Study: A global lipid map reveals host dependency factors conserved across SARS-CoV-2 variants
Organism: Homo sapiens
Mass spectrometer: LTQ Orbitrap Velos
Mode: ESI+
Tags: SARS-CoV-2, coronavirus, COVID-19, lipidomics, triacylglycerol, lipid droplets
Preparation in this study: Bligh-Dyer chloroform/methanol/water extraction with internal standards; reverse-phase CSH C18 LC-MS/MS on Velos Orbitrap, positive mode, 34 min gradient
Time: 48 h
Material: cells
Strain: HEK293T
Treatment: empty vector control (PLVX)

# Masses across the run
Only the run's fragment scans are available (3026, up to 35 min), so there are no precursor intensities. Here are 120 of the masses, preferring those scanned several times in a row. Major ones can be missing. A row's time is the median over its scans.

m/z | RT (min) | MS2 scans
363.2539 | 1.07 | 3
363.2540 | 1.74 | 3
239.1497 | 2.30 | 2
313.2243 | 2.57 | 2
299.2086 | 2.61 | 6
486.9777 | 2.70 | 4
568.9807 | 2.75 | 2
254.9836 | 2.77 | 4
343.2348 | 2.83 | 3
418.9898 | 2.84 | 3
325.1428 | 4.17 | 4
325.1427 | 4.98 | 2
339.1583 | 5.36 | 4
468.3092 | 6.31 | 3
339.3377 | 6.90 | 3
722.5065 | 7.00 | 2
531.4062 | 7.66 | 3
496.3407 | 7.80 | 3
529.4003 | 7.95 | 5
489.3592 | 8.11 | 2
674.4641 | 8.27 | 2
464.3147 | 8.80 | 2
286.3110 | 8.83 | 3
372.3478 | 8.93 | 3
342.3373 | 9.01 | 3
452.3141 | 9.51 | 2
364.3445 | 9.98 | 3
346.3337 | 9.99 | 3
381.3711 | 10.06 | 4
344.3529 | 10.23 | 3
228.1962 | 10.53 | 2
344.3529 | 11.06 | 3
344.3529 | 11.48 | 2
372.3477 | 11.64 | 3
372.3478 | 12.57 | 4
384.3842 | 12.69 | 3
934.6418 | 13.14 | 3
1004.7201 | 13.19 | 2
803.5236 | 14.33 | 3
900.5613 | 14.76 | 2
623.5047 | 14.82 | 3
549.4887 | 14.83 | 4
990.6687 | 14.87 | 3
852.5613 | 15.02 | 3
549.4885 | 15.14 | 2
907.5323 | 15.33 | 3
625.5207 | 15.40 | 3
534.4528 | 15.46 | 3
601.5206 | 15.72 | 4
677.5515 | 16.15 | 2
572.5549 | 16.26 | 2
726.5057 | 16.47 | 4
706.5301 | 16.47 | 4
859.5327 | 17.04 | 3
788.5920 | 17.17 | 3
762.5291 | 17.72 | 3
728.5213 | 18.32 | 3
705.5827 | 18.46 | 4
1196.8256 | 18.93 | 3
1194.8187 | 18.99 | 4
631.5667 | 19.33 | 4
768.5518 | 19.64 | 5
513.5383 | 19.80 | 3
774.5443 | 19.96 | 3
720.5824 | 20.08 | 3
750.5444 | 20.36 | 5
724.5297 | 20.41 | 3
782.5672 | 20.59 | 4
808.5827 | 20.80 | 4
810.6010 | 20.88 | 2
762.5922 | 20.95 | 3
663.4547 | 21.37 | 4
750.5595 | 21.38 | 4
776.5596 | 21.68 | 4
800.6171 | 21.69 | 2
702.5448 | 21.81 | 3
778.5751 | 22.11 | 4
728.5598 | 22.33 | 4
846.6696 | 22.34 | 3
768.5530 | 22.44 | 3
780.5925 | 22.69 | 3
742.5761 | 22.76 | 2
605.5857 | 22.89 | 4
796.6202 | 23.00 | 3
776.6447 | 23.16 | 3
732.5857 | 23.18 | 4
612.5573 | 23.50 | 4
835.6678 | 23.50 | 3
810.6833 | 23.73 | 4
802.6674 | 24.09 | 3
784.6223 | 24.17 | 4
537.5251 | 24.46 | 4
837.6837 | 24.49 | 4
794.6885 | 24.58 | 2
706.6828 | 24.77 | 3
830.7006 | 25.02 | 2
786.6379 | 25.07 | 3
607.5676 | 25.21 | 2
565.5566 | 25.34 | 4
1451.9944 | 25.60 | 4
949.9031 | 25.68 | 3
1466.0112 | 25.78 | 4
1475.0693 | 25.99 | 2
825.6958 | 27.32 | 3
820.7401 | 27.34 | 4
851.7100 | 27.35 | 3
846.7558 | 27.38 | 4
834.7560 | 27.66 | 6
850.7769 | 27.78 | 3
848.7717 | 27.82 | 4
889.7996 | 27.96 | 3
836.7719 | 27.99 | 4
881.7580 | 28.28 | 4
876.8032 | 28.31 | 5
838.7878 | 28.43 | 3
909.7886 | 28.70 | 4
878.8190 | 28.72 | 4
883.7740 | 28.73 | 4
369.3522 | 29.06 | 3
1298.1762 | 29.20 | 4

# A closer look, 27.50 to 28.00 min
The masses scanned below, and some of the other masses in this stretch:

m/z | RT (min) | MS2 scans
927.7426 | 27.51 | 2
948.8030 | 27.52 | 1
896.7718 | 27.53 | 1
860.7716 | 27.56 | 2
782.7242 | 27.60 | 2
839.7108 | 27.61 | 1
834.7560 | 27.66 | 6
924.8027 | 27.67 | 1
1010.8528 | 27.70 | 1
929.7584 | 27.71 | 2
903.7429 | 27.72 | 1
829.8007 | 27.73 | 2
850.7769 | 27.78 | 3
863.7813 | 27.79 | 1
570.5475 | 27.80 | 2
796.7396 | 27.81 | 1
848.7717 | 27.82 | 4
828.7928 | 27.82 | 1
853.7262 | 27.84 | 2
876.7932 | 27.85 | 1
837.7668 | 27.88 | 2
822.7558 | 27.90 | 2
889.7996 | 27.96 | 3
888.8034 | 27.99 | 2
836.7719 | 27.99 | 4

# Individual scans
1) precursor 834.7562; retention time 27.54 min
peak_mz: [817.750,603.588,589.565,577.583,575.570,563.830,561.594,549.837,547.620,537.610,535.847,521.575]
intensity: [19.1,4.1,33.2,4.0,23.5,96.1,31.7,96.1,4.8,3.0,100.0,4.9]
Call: Ion formula probably C52H100NO6+. A better scan would help confirm this. Much of the strong signal is not assigned to this ion.

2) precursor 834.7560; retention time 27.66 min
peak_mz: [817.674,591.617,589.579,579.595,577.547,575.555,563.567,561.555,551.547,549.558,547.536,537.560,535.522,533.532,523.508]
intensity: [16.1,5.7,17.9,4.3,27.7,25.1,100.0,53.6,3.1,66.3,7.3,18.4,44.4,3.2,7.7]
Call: Ion formula probably C52H100NO6+.

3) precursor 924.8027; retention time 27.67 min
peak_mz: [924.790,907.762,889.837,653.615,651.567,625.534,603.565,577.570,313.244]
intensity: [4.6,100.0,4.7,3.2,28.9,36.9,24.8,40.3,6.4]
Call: Ion formula probably C59H106NO6+. A better scan would help confirm this.

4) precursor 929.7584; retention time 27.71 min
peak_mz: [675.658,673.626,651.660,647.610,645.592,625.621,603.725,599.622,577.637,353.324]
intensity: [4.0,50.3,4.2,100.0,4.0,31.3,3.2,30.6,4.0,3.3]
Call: Ion formula probably C59H102NaO6+.
Assigned peaks:
  673.626 = C46H82NaO+
  647.610 = C44H80NaO+

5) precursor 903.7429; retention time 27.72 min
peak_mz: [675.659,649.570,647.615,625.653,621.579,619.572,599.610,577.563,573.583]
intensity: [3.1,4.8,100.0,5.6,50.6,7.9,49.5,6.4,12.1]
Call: Composition C57H100NaO6+; not identified further. A better scan would help confirm this.

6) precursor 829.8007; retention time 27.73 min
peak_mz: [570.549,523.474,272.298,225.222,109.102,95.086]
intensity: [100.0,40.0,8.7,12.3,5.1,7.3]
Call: Small ions: 109.102 C8H13+, 95.086 C7H11+.

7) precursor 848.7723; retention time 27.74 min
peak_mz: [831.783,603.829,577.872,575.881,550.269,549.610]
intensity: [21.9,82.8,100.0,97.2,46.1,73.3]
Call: Ion formula probably C53H102NO6+. A better scan would help confirm this. Much of the strong signal is not assigned to this ion.

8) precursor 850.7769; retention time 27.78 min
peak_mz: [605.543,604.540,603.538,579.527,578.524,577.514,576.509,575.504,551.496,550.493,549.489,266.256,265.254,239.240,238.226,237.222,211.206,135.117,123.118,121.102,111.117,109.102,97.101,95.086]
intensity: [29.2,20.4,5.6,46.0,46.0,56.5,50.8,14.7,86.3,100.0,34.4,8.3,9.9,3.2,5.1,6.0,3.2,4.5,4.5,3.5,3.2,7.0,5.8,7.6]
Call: Ion formula probably C53H102NO6+. The selected precursor is its M+2 isotope peak.

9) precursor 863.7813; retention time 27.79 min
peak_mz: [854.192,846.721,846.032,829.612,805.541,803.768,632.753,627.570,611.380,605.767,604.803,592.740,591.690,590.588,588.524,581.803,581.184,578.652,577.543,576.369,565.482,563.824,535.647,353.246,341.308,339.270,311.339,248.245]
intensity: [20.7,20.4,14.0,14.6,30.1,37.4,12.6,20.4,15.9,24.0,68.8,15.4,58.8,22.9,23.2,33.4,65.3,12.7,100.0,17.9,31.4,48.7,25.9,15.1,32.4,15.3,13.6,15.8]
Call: Ion formula probably C53H103N2O6+. Another ion of the same compound would help confirm this.

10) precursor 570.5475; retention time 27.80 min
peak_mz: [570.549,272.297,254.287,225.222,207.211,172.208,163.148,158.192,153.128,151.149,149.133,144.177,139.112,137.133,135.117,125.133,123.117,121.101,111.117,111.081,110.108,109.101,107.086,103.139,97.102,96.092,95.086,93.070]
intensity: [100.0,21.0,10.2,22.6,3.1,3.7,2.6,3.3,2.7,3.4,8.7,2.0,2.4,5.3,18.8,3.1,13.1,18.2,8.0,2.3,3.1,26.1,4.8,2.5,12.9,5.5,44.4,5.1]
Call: Small ions: 163.148 C12H19+, 153.128 C10H17O+, 151.149 C11H19+, 149.133 C11H17+, 139.112 C9H15O+, 137.133 C10H17+, 135.117 C10H15+, 125.133 C9H17+, 123.117 C9H15+, 121.101 C9H13+, 111.117 C8H15+, 111.081 C7H11O+, 109.101 C8H13+, 107.086 C8H11+, 97.102 C7H13+, 95.086 C7H11+, 93.070 C7H9+. Tentative formulas, best first: C35H72NO4+, score 0.45.

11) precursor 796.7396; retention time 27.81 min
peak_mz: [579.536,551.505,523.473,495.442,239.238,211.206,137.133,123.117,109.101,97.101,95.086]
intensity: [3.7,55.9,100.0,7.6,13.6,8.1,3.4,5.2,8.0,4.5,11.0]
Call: [M+NH4]+ of TG 46:0, C49H94O6 (rule-based lipid annotation).
Assigned peaks:
  551.505 = C35H67O4+
  523.473 = C33H63O4+
  495.442 = C31H59O4+
  239.238 = C16H31O+
  211.206 = C14H27O+
  123.117 = C9H15+
  109.101 = C8H13+
  97.101 = C7H13+
  95.086 = C7H11+

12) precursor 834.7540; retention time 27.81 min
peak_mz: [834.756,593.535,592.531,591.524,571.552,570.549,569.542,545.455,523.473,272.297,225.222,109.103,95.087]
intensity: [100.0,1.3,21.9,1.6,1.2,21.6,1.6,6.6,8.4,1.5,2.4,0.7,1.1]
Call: Ion formula probably C52H100NO6+. A better scan would help confirm this. Estimated probability 0.74.
Assigned peaks:
  834.756 = precursor
  592.531 = C37H70NO4+
  523.473 = C33H63O4+
  225.222 = C15H29O+

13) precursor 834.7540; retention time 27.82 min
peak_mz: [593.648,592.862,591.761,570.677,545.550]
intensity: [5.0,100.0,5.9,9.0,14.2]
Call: Ion formula probably C52H100NO6+. A better scan would help confirm this. Much of the strong signal is not assigned to this ion.

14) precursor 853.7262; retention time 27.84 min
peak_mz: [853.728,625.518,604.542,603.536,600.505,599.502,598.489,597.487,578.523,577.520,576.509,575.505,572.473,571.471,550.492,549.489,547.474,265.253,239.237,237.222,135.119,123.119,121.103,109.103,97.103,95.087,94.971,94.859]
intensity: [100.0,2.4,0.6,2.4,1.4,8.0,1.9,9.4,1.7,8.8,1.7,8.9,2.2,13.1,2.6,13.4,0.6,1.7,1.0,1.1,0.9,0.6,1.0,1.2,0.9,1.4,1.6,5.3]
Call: Ion formula probably C53H98NaO6+.
Assigned peaks:
  853.728 = precursor
  625.518 = C39H70NaO4+
  603.536 = C39H71O4+
  599.502 = C37H68NaO4+
  597.487 = C37H66NaO4+
  577.520 = C37H69O4+
  575.505 = C37H67O4+
  571.471 = C35H64NaO4+
  549.489 = C35H65O4+
  547.474 = C35H63O4+
  265.253 = C18H33O+
  239.237 = C16H31O+
  237.222 = C16H29O+

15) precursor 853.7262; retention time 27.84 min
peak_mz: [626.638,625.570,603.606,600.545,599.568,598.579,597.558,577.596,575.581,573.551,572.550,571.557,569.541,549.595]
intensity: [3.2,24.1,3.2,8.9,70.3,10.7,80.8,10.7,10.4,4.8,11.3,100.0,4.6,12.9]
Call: Composition C53H98NaO6+; not identified further. A better scan would help confirm this.

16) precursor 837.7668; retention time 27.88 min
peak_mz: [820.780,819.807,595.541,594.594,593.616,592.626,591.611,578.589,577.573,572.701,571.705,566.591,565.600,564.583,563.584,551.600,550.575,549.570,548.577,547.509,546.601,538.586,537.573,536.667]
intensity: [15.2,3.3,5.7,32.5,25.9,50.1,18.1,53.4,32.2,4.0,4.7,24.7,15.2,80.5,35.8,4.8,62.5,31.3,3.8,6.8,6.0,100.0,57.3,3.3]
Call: Ion formula probably C51H101N2O6+. Another ion of the same compound would help confirm this.

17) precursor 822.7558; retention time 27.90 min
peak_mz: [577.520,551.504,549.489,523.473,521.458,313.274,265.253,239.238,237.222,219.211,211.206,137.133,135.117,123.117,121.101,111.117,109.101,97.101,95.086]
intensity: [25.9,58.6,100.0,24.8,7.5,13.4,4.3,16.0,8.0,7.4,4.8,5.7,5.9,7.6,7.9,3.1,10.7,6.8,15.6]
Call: triacylglycerol; TG 48:1; C51H96O6; [M+NH4]+.
Assigned peaks:
  577.520 = C37H69O4+
  551.504 = C35H67O4+
  549.489 = C35H65O4+
  523.473 = C33H63O4+
  521.458 = C33H61O4+
  313.274 = C19H37O3+
  265.253 = C18H33O+
  239.238 = C16H31O+
  237.222 = C16H29O+
  219.211 = C16H27+
  211.206 = C14H27O+
  137.133 = C10H17+
  135.117 = C10H15+
  123.117 = C9H15+
  121.101 = C9H13+
  109.101 = C8H13+
  97.101 = C7H13+
  95.086 = C7H11+

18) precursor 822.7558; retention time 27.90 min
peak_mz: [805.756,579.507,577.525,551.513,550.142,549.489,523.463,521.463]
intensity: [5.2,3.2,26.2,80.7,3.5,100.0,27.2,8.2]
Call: Composition C51H100NO6+; not identified further. A better scan would help confirm this.

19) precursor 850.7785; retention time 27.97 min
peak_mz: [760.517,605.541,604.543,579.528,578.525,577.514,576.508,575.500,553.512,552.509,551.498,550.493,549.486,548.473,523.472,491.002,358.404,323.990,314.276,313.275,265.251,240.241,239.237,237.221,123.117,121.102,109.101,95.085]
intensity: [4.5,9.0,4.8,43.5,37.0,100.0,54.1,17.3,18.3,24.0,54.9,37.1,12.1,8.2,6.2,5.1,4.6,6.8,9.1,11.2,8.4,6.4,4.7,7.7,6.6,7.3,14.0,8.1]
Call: Composition C53H102NO6+; not identified further. The selected precursor is its M+2 isotope peak.

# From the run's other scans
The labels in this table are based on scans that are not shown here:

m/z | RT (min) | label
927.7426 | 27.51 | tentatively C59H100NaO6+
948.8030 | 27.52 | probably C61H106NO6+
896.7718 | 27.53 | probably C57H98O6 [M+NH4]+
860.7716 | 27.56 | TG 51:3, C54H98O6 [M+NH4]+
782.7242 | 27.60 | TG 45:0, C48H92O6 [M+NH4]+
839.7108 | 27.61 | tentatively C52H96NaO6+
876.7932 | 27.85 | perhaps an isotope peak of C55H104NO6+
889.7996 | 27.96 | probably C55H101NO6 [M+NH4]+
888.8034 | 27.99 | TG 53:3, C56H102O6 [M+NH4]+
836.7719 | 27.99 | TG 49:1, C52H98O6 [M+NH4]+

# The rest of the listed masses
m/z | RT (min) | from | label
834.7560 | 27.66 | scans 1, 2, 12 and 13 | tentatively C52H100NO6+ (the spectrum may be mixed)
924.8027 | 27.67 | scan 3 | tentatively C59H106NO6+
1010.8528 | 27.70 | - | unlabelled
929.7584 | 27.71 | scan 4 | tentatively C59H102NaO6+
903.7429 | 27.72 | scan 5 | probably C57H100NaO6+
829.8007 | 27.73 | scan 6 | unlabelled
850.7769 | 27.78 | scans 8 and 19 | perhaps an isotope peak of C53H102NO6+
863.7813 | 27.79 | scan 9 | tentatively C53H103N2O6+
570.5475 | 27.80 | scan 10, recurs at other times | unlabelled (perhaps background, or a peak's tail)
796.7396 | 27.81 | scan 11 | TG 46:0, C49H94O6 [M+NH4]+
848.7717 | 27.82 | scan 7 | tentatively C53H102NO6+ (the spectrum may be mixed)
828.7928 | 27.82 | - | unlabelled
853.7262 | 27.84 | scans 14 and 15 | tentatively C53H98NaO6+
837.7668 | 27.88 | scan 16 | tentatively C51H101N2O6+
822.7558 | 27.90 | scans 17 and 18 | TG 48:1, C51H96O6 [M+NH4]+